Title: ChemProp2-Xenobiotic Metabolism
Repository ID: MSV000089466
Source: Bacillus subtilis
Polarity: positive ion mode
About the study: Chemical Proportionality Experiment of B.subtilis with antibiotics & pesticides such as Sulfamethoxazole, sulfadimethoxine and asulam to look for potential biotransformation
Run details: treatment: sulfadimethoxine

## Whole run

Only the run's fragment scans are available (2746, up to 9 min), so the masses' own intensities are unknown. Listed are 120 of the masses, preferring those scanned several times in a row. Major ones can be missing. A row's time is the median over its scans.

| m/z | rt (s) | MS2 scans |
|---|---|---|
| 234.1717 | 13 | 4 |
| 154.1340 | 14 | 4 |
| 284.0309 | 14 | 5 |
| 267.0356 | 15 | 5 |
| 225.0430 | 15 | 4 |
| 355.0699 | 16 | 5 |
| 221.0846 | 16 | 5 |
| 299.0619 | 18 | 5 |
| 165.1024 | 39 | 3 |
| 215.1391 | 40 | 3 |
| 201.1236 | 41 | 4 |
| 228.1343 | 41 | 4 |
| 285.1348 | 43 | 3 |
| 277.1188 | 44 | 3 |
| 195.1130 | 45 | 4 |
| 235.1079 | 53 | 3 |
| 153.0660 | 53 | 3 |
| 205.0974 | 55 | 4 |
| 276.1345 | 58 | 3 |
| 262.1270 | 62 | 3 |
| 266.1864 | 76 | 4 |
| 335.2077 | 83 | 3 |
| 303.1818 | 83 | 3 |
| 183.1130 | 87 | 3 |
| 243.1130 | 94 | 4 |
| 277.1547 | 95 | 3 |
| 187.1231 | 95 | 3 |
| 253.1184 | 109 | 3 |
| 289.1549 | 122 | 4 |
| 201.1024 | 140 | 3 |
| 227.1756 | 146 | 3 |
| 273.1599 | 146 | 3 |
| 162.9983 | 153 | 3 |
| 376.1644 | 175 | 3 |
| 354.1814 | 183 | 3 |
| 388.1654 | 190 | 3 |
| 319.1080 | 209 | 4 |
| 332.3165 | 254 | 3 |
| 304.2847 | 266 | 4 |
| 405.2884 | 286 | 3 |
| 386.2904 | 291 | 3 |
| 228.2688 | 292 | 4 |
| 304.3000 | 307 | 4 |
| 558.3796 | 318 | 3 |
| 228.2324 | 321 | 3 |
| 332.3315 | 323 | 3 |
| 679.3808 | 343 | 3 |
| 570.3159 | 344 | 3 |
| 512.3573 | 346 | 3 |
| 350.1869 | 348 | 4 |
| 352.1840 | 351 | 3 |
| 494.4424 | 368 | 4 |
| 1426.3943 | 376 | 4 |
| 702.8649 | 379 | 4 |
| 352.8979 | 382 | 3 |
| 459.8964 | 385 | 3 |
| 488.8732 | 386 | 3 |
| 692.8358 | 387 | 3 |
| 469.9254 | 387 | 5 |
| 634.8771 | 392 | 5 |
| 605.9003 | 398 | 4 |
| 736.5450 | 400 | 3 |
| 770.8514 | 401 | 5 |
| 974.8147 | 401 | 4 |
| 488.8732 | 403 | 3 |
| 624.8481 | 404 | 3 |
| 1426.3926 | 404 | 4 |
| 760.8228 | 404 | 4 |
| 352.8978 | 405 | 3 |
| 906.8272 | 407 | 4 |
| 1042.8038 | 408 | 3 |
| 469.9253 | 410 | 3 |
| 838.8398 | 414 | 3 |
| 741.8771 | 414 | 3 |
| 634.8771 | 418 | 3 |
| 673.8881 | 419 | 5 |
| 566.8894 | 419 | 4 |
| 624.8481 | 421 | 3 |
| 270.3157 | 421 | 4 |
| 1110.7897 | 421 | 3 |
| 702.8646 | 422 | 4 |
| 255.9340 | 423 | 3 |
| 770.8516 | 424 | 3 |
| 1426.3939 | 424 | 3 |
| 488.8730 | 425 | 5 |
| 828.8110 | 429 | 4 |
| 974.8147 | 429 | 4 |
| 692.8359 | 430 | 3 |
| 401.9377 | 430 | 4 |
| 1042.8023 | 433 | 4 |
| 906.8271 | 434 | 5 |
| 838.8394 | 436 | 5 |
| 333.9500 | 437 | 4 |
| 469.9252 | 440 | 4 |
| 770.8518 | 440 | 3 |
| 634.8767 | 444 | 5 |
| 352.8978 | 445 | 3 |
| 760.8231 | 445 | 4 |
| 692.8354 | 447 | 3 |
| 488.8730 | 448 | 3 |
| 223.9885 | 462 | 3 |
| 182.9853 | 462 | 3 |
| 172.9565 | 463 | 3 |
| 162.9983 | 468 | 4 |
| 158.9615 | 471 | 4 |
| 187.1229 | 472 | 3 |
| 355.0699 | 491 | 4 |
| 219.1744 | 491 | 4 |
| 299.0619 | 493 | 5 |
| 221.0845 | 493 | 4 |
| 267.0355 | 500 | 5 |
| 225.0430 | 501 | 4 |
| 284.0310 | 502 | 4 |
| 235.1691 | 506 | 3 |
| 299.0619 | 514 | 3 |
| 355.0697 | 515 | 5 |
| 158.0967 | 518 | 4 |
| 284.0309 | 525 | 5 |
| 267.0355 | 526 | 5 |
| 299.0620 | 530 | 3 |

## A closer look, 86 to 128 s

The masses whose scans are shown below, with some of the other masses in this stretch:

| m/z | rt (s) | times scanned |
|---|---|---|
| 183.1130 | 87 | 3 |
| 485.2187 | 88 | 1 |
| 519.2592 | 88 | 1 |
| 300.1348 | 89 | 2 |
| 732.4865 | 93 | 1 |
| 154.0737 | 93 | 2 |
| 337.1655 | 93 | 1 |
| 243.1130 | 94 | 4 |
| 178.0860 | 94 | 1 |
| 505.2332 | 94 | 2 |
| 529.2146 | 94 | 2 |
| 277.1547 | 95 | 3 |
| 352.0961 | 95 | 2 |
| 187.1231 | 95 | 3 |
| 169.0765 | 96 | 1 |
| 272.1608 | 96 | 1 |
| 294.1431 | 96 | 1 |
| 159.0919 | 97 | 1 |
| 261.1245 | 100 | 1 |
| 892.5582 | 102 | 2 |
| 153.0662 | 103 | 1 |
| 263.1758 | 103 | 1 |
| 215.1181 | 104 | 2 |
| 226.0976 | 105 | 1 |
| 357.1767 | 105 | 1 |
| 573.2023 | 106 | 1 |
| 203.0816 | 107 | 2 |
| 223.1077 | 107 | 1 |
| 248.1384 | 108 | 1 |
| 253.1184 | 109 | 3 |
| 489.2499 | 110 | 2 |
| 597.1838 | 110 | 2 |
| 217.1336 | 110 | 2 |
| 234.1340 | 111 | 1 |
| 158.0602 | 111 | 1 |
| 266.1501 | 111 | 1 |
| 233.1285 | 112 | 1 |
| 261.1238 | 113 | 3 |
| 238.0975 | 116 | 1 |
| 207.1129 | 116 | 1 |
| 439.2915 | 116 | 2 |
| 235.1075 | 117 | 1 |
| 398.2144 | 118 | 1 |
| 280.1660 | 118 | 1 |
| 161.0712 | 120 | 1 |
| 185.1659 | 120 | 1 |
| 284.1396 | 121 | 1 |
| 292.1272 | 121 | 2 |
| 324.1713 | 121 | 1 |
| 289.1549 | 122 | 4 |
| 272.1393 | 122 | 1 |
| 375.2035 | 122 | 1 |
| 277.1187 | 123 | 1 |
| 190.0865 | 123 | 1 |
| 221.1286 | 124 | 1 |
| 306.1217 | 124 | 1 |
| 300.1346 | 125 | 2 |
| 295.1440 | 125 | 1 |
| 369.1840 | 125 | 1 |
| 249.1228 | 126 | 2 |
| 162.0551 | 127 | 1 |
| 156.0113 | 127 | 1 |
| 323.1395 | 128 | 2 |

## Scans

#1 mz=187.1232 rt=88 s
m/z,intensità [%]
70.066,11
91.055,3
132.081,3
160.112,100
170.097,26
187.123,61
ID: The ion is C12H15N2+. Estimated probability 1.00.
Fragment ions: 187.123 = C12H15N2+ (precursor); 170.097 = C12H12N+ (loss of NH3); 160.112 = C11H14N+ (loss of HCN); 70.066 = C4H8N+

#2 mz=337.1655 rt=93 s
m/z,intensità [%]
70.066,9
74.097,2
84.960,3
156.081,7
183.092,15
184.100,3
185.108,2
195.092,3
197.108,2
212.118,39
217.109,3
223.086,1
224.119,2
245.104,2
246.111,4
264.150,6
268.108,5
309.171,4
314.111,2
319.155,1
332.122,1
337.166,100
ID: C19H21N4O2+; most likely C19H20N4O2 as [M+H]+. No structure assigned. Estimated probability 0.92. Class: Carboxylic acids and derivatives.
Fragment ions: 337.166 = C19H21N4O2+ (precursor); 309.171 = C18H21N4O+ (loss of CO); 268.108 = C15H14N3O2+ (loss of C4H7N); 264.150 = C17H18N3+ (loss of C2H3NO2); 246.111 = C12H14N4O2+•; 245.104 = C12H13N4O2+ (loss of C7H8); 224.119 = C14H14N3+; 217.109 = C11H13N4O+; 212.118 = C13H14N3+; 197.108 = C13H13N2+; 195.092 = C13H11N2+; 185.108 = C12H13N2+; 183.092 = C12H11N2+; 156.081 = C11H10N+; 74.097 = C4H12N+; 70.066 = C4H8N+
Possible structures for C19H20N4O2 [M+H]+ (probability): O=C1C2Cc3[nH]cnc3C(Cc3ccccc3)N2C(=O)C2CCCN12 (in silico) 11%; O=C1NC(Cc2ncn3c2CCc2ccccc2-3)C(=O)N2CCCC12 (in silico) 4%; none of these 85%

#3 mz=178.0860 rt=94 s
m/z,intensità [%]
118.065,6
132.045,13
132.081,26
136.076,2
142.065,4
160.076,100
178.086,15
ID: C10H12NO2+; most likely C10H11NO2 as [M+H]+. No structure assigned. Estimated probability 0.90.
Fragment ions: 178.086 = C10H12NO2+ (precursor); 160.076 = C10H10NO+ (loss of H2O); 142.065 = C10H8N+ (loss of 2 H2O); 132.081 = C9H10N+ (loss of CH2O2); 132.045 = C8H6NO+ (loss of C2H6O); 118.065 = C8H8N+ (loss of C2H4O2)
Possible structures for C10H11NO2 [M+H]+ (probability): 3-(2-hydroxyethyl)-1,3-dihydroindol-2-one, O=C1Nc2ccccc2C1CCO 9%; 3-hydroxy-1,3,4,5-tetrahydro-1-benzazepin-2-one, O=C1Nc2ccccc2CCC1O 8%; 3a-Hydroxyfuroindoline, OC12CCOC1Nc1ccccc12 4%; CC1c2ccccc2NC(=O)C1O (in silico) 3%; none of these 76%

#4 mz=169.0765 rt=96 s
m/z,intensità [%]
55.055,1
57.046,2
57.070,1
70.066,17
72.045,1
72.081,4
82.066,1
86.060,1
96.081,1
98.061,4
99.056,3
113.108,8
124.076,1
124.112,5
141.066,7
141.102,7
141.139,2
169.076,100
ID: Tentative composition C11H9N2+. The call may need more than this one scan.

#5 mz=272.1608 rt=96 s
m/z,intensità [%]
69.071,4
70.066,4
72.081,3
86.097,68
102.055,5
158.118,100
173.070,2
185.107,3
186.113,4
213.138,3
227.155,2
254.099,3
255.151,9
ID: Tentative composition C12H22N3O4+. Estimated probability 0.51.
Fragment ions: 158.118 = C8H16NO2+; 102.055 = C4H8NO2+; 86.097 = C5H12N+; 69.071 = C5H9+

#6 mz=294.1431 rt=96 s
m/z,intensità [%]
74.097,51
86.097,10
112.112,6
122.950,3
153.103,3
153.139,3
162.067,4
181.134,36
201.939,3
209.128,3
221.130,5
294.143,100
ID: Small ions: 153.139 C9H17N2+, 153.103 C8H13N2O+, 112.112 C7H14N+, 86.097 C5H12N+, 74.097 C4H12N+. Formula: undetermined. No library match.

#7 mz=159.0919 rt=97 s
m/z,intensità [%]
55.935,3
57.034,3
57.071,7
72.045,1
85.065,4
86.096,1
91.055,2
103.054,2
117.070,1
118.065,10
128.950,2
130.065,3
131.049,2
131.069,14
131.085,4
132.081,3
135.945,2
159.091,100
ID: Tentative composition C10H11N2+. The call may need more than this one scan.

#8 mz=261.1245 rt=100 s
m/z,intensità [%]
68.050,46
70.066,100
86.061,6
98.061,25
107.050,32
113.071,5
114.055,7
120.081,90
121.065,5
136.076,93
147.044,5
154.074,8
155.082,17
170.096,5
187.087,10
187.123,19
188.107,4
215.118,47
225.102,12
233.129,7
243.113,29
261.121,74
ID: Precursor loses CH2O2 to 215.118. Small ions: 155.082 C7H11N2O2+, 136.076 C8H10NO+, 120.081 C8H10N+, 114.055 C5H8NO2+, 113.071 C5H9N2O+, 107.050 C7H7O+, 98.061 C5H8NO+, 86.061 C4H8NO+. Formula: undetermined. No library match.

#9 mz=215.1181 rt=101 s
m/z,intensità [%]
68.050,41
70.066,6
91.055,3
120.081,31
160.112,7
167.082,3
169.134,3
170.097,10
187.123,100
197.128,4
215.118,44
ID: Tentative composition C13H15N2O+. Estimated probability 0.86.
Fragment ions: 215.118 = C13H15N2O+ (precursor); 187.123 = C12H15N2+ (loss of CO); 170.097 = C12H12N+ (loss of CH3NO); 160.112 = C11H14N+ (loss of C2HNO); 120.081 = C8H10N+ (loss of C5H5NO); 70.066 = C4H8N+; 68.050 = C4H6N+

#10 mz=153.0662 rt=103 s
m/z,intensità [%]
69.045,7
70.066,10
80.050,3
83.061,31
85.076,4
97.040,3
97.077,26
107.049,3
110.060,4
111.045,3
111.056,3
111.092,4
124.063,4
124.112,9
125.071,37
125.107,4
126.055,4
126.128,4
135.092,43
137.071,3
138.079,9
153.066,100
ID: The ion is C7H9N2O2+. Estimated probability 0.99.
Fragment ions: 153.066 = C7H9N2O2+ (precursor); 126.055 = C6H8NO2+ (loss of HCN); 125.071 = C6H9N2O+ (loss of CO); 111.056 = C5H7N2O+ (loss of C2H2O); 111.045 = C6H7O2+ (loss of CH2N2); 110.060 = C6H8NO+ (loss of HNCO); 97.077 = C5H9N2+ (loss of C2O2); 97.040 = C4H5N2O+ (loss of C3H4O); 83.061 = C4H7N2+ (loss of C3H2O2); 80.050 = C5H6N+ (loss of C2H3NO2); 70.066 = C4H8N+ (loss of C3HNO2); 69.045 = C3H5N2+ (loss of C4H4O2)

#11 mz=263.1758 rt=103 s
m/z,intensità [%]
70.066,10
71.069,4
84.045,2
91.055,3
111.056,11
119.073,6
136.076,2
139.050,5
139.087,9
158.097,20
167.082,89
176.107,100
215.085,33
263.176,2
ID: Small ions: 167.082 C8H11N2O2+, 158.097 C11H12N+, 139.087 C7H11N2O+, 139.050 C6H7N2O2+, 111.056 C5H7N2O+. Formula: undetermined. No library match.

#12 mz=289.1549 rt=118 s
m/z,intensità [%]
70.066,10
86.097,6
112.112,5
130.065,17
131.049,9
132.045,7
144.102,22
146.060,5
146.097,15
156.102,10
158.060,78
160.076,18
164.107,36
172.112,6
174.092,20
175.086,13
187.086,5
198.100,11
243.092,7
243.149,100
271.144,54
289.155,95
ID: C16H21N2O3+; most likely C16H20N2O3 as [M+H]+. No structure assigned. Estimated probability 0.92.
Fragment ions: 289.155 = C16H21N2O3+ (precursor); 271.144 = C16H19N2O2+ (loss of H2O); 243.149 = C15H19N2O+ (loss of CH2O2); 198.100 = C9H14N2O3+•; 187.086 = C11H11N2O+; 175.086 = C10H11N2O+; 174.092 = C11H12NO+; 172.112 = C12H14N+; 164.107 = C10H14NO+; 160.076 = C10H10NO+; 158.060 = C10H8NO+; 156.102 = C8H14NO2+; 146.097 = C10H12N+; 146.060 = C9H8NO+; 144.102 = C7H14NO2+; 132.045 = C8H6NO+; 131.049 = C9H7O+; 130.065 = C9H8N+; 112.112 = C7H14N+; 86.097 = C5H12N+; 70.066 = C4H8N+

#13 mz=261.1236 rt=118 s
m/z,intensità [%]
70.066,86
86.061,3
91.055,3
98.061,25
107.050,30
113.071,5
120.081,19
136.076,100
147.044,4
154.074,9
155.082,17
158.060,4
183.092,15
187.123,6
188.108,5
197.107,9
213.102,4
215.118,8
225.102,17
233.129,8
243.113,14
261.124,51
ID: [M+H]+ of C14H16N2O3; probably cyclo(tyrosyl-prolyl), O=C1NC(Cc2ccc(O)cc2)C(=O)N2CCCC12 or a near isomer. Estimated probability 0.85. Class: Carboxylic acids and derivatives.
Fragment ions: 261.124 = C14H17N2O3+ (precursor); 243.113 = C14H15N2O2+ (loss of H2O); 233.129 = C13H17N2O2+ (loss of CO); 225.102 = C14H13N2O+ (loss of 2 H2O); 215.118 = C13H15N2O+ (loss of CH2O2); 197.107 = C13H13N2+ (loss of CH2O2 + H2O); 188.108 = C12H14NO+ (loss of C2H3NO2); 187.123 = C12H15N2+ (loss of C2H2O3); 183.092 = C12H11N2+ (loss of C2H6O3); 155.082 = C7H11N2O2+; 147.044 = C9H7O2+; 136.076 = C8H10NO+; 120.081 = C8H10N+; 113.071 = C5H9N2O+; 107.050 = C7H7O+; 98.061 = C5H8NO+; 70.066 = C4H8N+

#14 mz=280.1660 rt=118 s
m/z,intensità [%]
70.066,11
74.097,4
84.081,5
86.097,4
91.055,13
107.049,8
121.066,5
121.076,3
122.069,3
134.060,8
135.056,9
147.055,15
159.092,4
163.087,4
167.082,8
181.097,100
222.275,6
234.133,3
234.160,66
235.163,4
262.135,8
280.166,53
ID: C14H22N3O3+; most likely C14H21N3O3 as [M+H]+. No structure assigned. Estimated probability 0.86.
Fragment ions: 280.166 = C14H22N3O3+ (precursor); 234.160 = C13H20N3O+ (loss of CH2O2); 181.097 = C9H13N2O2+ (loss of C5H9NO); 167.082 = C8H11N2O2+; 163.087 = C9H11N2O+; 159.092 = C10H11N2+; 147.055 = C8H7N2O+; 135.056 = C7H7N2O+; 134.060 = C8H8NO+; 121.066 = C8H9O+; 107.049 = C7H7O+; 91.055 = C7H7+; 86.097 = C5H12N+; 84.081 = C5H10N+; 74.097 = C4H12N+; 70.066 = C4H8N+

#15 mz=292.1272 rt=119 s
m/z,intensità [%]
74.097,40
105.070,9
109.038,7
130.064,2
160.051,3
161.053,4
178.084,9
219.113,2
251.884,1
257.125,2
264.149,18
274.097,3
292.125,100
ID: Small ions: 105.070 C8H9+. Formula: undetermined. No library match.

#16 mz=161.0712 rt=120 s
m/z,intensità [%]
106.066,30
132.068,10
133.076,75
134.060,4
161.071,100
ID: C9H9N2O+; most likely C9H8N2O as [M+H]+. No structure assigned. Estimated probability 1.00.
Fragment ions: 161.071 = C9H9N2O+ (precursor); 134.060 = C8H8NO+ (loss of HCN); 133.076 = C8H9N2+ (loss of CO); 132.068 = C8H8N2+•; 106.066 = C7H8N+ (loss of C2HNO)
Possible structures for C9H8N2O [M+H]+ (probability): N-(1H-indol-3-yl)formamide, O=CNc1c[nH]c2ccccc12 20%; 4-(1,3-oxazol-5-yl)aniline, Nc1ccc(-c2cnco2)cc1 4%; none of these 76%

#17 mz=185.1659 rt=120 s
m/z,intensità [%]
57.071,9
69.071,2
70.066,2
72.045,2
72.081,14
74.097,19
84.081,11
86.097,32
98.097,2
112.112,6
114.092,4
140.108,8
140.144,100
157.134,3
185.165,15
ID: Precursor loses CH3NO to 140.144. Small ions: 140.144 C9H18N+, 140.108 C8H14NO+, 112.112 C7H14N+, 86.097 C5H12N+, 84.081 C5H10N+. Formula: undetermined. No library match.

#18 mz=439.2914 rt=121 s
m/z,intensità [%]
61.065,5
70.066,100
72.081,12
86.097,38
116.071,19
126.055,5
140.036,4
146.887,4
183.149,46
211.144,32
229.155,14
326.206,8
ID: C22H39N4O5+; most likely C22H38N4O5 as [M+H]+. No structure assigned. Estimated probability 0.98. Class: Polypeptides.
Fragment ions: 229.155 = C11H21N2O3+; 211.144 = C11H19N2O2+; 183.149 = C10H19N2O+; 126.055 = C6H8NO2+; 116.071 = C5H10NO2+; 86.097 = C5H12N+; 72.081 = C4H10N+; 70.066 = C4H8N+; 61.065 = C3H9O+
Possible structures for C22H38N4O5 [M+H]+ (probability): CC(C)CC(N)C(=O)N1CCCC1C(=O)N1CCCC1C(=O)NC(CC(C)C)C(=O)O 4%; CCC(C)C(NC(=O)C1CCCN1C(=O)C1CCCN1C(=O)C(N)CC(C)C)C(=O)O (in silico) 4%; CCC(C)C(N)C(=O)N1CCCC1C(=O)N1CCCC1C(=O)NC(C(=O)O)C(C)CC (in silico) 3%; CCC(C)C(N)C(=O)N1CCCC1C(=O)N1CCCC1C(=O)NC(CC(C)C)C(=O)O (in silico) 3%; none of these 86%

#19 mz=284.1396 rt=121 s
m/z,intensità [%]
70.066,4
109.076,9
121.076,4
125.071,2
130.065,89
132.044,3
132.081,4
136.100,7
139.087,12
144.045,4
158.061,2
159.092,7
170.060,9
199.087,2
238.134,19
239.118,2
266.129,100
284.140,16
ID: The ion is C16H18N3O2+. Estimated probability 1.00.
Fragment ions: 284.140 = C16H18N3O2+ (precursor); 266.129 = C16H16N3O+ (loss of H2O); 238.134 = C15H16N3+ (loss of CH2O2); 170.060 = C11H8NO+; 159.092 = C10H11N2+; 139.087 = C7H11N2O+; 132.081 = C9H10N+; 130.065 = C9H8N+; 121.076 = C7H9N2+; 109.076 = C6H9N2+

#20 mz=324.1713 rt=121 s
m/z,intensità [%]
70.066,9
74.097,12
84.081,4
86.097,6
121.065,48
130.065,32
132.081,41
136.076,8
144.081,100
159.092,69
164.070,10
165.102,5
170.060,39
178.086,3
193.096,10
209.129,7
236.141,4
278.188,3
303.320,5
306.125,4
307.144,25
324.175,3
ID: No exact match. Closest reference: Trp-Phe, NC(Cc1c[nH]c2ccccc12)C(=O)NC(Cc1ccccc1)C(=O)O ([M+H]+ 352.1656), shifted by -27.9949 (-CO). (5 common, 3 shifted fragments) Ion C19H22N3O2+, neutral C19H21N3O2. The scaffold is a hypothesis.
Fragment ions: 307.144 = C19H19N2O2+ (loss of NH3); 209.129 = C11H17N2O2+; 170.060 = C11H8NO+; 164.070 = C9H10NO2+; 159.092 = C10H11N2+; 144.081 = C10H10N+; 136.076 = C8H10NO+; 132.081 = C9H10N+; 130.065 = C9H8N+

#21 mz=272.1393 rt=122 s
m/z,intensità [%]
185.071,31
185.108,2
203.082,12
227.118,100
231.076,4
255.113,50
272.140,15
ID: Tentative composition C15H18N3O2+. Estimated probability 0.69.
Fragment ions: 272.140 = C15H18N3O2+ (precursor); 255.113 = C15H15N2O2+ (loss of NH3); 227.118 = C14H15N2O+ (loss of CH3NO); 203.082 = C11H11N2O2+ (loss of C4H7N); 185.071 = C11H9N2O+ (loss of C4H9NO)
Possible structures for C15H17N3O2 [M+H]+ (probability): O=C(Cc1c[nH]c2ccccc12)NC(=O)C1CCCN1 (in silico) 19%; none of these 81%

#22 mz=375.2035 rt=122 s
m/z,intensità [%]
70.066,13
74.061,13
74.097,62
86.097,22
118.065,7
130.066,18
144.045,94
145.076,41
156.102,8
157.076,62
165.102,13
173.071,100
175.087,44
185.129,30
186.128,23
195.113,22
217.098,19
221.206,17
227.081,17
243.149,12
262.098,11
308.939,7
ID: Small ions: 165.102 C9H13N2O+, 157.076 C10H9N2+, 156.102 C8H14NO2+, 145.076 C9H9N2+, 130.066 C9H8N+, 118.065 C8H8N+, 86.097 C5H12N+, 74.061 C3H8NO+. Formula: undetermined. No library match.

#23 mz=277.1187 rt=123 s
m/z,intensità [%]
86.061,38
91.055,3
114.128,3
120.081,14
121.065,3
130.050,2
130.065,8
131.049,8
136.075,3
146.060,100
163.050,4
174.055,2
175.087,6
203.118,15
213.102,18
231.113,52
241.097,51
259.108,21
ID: C14H17N2O4+; most likely C14H16N2O4 as [M+H]+. No structure assigned. Estimated probability 0.96.
Fragment ions: 259.108 = C14H15N2O3+ (loss of H2O); 241.097 = C14H13N2O2+ (loss of 2 H2O); 231.113 = C13H15N2O2+ (loss of CH2O2); 213.102 = C13H13N2O+ (loss of CH2O2 + H2O); 203.118 = C12H15N2O+ (loss of C2H2O3); 175.087 = C10H11N2O+; 146.060 = C9H8NO+; 131.049 = C9H7O+; 130.065 = C9H8N+; 120.081 = C8H10N+; 86.061 = C4H8NO+
Possible structures for C14H16N2O4 [M+H]+ (probability): O=C(O)CCCN1C(=O)NC(Cc2ccccc2)C1=O (in silico) 12%; none of these 88%

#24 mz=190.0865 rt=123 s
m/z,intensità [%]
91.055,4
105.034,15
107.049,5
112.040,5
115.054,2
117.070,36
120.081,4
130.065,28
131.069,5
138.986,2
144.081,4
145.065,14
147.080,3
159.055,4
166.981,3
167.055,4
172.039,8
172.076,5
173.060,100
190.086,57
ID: The ion is C11H12NO2+. Estimated probability 1.00.
Fragment ions: 190.086 = C11H12NO2+ (precursor); 173.060 = C11H9O2+ (loss of NH3); 172.076 = C11H10NO+ (loss of H2O); 145.065 = C10H9O+ (loss of CH3NO); 130.065 = C9H8N+ (loss of C2H4O2); 120.081 = C8H10N+ (loss of C3H2O2); 117.070 = C9H9+ (loss of C2H3NO2); 112.040 = C5H6NO2+ (loss of C6H6); 107.049 = C7H7O+ (loss of C4H5NO); 105.034 = C7H5O+ (loss of C4H7NO)

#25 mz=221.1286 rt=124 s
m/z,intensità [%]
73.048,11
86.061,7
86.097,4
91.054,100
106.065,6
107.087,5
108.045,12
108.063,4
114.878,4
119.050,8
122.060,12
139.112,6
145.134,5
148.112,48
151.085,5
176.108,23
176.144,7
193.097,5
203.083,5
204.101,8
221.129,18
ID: C12H17N2O2+; most likely C12H16N2O2 as [M+H]+. No structure assigned. Estimated probability 0.90.
Fragment ions: 221.129 = C12H17N2O2+ (precursor); 193.097 = C10H13N2O2+ (loss of C2H4); 176.108 = C11H14NO+ (loss of CH3NO); 148.112 = C10H14N+ (loss of C2H3NO2); 139.112 = C9H15O+ (loss of C3H2N2O); 122.060 = C7H8NO+ (loss of C5H9NO); 119.050 = C8H7O+; 108.045 = C6H6NO+; 106.065 = C7H8N+; 91.054 = C7H7+; 86.097 = C5H12N+; 86.061 = C4H8NO+

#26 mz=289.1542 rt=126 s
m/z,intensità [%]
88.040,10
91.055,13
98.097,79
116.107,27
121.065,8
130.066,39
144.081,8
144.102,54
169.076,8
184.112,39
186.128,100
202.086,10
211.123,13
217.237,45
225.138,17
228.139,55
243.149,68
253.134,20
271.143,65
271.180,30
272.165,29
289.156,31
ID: [M+H]+ of C16H20N2O3; a weak lead is Indole-3-acetyl-L-leucine, CC(C)CC(NC(=O)Cc1c[nH]c2ccccc12)C(=O)O or something close to it. Estimated probability 0.50. Class: Carboxylic acids and derivatives.
Fragment ions: 289.156 = C16H21N2O3+ (precursor); 253.134 = C16H17N2O+ (loss of 2 H2O); 228.139 = C15H18NO+ (loss of CH3NO2); 211.123 = C14H15N2+ (loss of C2H6O3); 202.086 = C12H12NO2+ (loss of C4H9NO); 186.128 = C13H16N+; 184.112 = C13H14N+; 169.076 = C11H9N2+; 144.102 = C7H14NO2+; 144.081 = C10H10N+; 130.066 = C9H8N+; 121.065 = C8H9O+; 116.107 = C6H14NO+; 98.097 = C6H12N+; 91.055 = C7H7+; 88.040 = C3H6NO2+

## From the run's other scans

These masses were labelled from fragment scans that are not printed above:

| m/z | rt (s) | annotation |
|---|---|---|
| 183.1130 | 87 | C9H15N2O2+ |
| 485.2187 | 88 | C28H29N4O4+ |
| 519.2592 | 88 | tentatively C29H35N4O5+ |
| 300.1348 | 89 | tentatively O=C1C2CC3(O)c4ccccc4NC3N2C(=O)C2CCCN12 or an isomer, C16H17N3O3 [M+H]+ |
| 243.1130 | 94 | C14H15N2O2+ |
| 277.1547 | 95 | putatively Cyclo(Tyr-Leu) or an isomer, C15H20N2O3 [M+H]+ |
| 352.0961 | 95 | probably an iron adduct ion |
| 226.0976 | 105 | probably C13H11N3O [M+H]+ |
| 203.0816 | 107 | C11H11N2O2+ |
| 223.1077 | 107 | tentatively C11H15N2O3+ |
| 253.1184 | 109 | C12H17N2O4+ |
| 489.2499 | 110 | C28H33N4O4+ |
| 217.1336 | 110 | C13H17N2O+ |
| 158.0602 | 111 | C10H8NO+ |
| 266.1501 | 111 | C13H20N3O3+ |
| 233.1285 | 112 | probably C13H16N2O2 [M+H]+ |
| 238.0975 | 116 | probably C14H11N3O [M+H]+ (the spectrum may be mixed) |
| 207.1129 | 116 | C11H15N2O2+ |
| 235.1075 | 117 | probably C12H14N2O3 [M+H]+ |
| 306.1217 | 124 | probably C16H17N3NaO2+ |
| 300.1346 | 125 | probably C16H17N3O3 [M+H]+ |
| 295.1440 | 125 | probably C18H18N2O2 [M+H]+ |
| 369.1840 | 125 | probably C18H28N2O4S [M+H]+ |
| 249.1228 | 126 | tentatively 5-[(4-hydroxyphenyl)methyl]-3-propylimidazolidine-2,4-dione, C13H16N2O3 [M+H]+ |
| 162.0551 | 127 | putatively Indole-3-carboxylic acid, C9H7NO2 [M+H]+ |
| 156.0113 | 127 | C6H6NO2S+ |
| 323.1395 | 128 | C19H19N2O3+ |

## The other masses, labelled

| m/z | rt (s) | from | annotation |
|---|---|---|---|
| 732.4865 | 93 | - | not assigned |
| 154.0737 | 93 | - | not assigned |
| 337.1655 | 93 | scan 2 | probably C19H20N4O2 [M+H]+ |
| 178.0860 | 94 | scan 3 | probably C10H11NO2 [M+H]+ |
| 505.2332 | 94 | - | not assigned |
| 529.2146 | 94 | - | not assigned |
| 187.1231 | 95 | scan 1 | C12H15N2+ |
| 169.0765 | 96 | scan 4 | tentatively C11H9N2+ |
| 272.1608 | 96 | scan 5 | tentatively C12H22N3O4+ |
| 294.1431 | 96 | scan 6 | not assigned |
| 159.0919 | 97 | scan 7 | tentatively C10H11N2+ |
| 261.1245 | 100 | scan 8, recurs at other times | not assigned (perhaps background, or a peak's tail) |
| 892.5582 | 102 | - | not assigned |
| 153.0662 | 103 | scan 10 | C7H9N2O2+ |
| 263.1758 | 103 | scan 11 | not assigned |
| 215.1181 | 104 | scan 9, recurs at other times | tentatively C13H15N2O+ (perhaps background, or a peak's tail) |
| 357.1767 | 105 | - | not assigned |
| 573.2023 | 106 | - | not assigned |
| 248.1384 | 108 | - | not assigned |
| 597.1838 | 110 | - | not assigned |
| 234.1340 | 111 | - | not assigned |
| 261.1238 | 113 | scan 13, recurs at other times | likely cyclo(tyrosyl-prolyl) or an isomer, C14H16N2O3 [M+H]+ (perhaps background, or a peak's tail) |
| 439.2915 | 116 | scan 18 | probably C22H38N4O5 [M+H]+ |
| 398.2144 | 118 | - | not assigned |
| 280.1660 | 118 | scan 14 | probably C14H21N3O3 [M+H]+ |
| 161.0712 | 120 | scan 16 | probably C9H8N2O [M+H]+ |
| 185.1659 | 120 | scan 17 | not assigned |
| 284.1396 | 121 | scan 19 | C16H18N3O2+ |
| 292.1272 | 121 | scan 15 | not assigned |
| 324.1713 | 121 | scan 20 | probably C19H21N3O2 [M+H]+ |
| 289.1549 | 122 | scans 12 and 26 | tentatively Indole-3-acetyl-L-leucine or an isomer, C16H20N2O3 [M+H]+ |
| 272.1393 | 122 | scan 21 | tentatively C15H18N3O2+ |
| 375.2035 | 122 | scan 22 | not assigned |
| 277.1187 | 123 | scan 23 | probably C14H16N2O4 [M+H]+ |
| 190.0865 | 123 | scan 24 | C11H12NO2+ |
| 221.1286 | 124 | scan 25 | probably C12H16N2O2 [M+H]+ |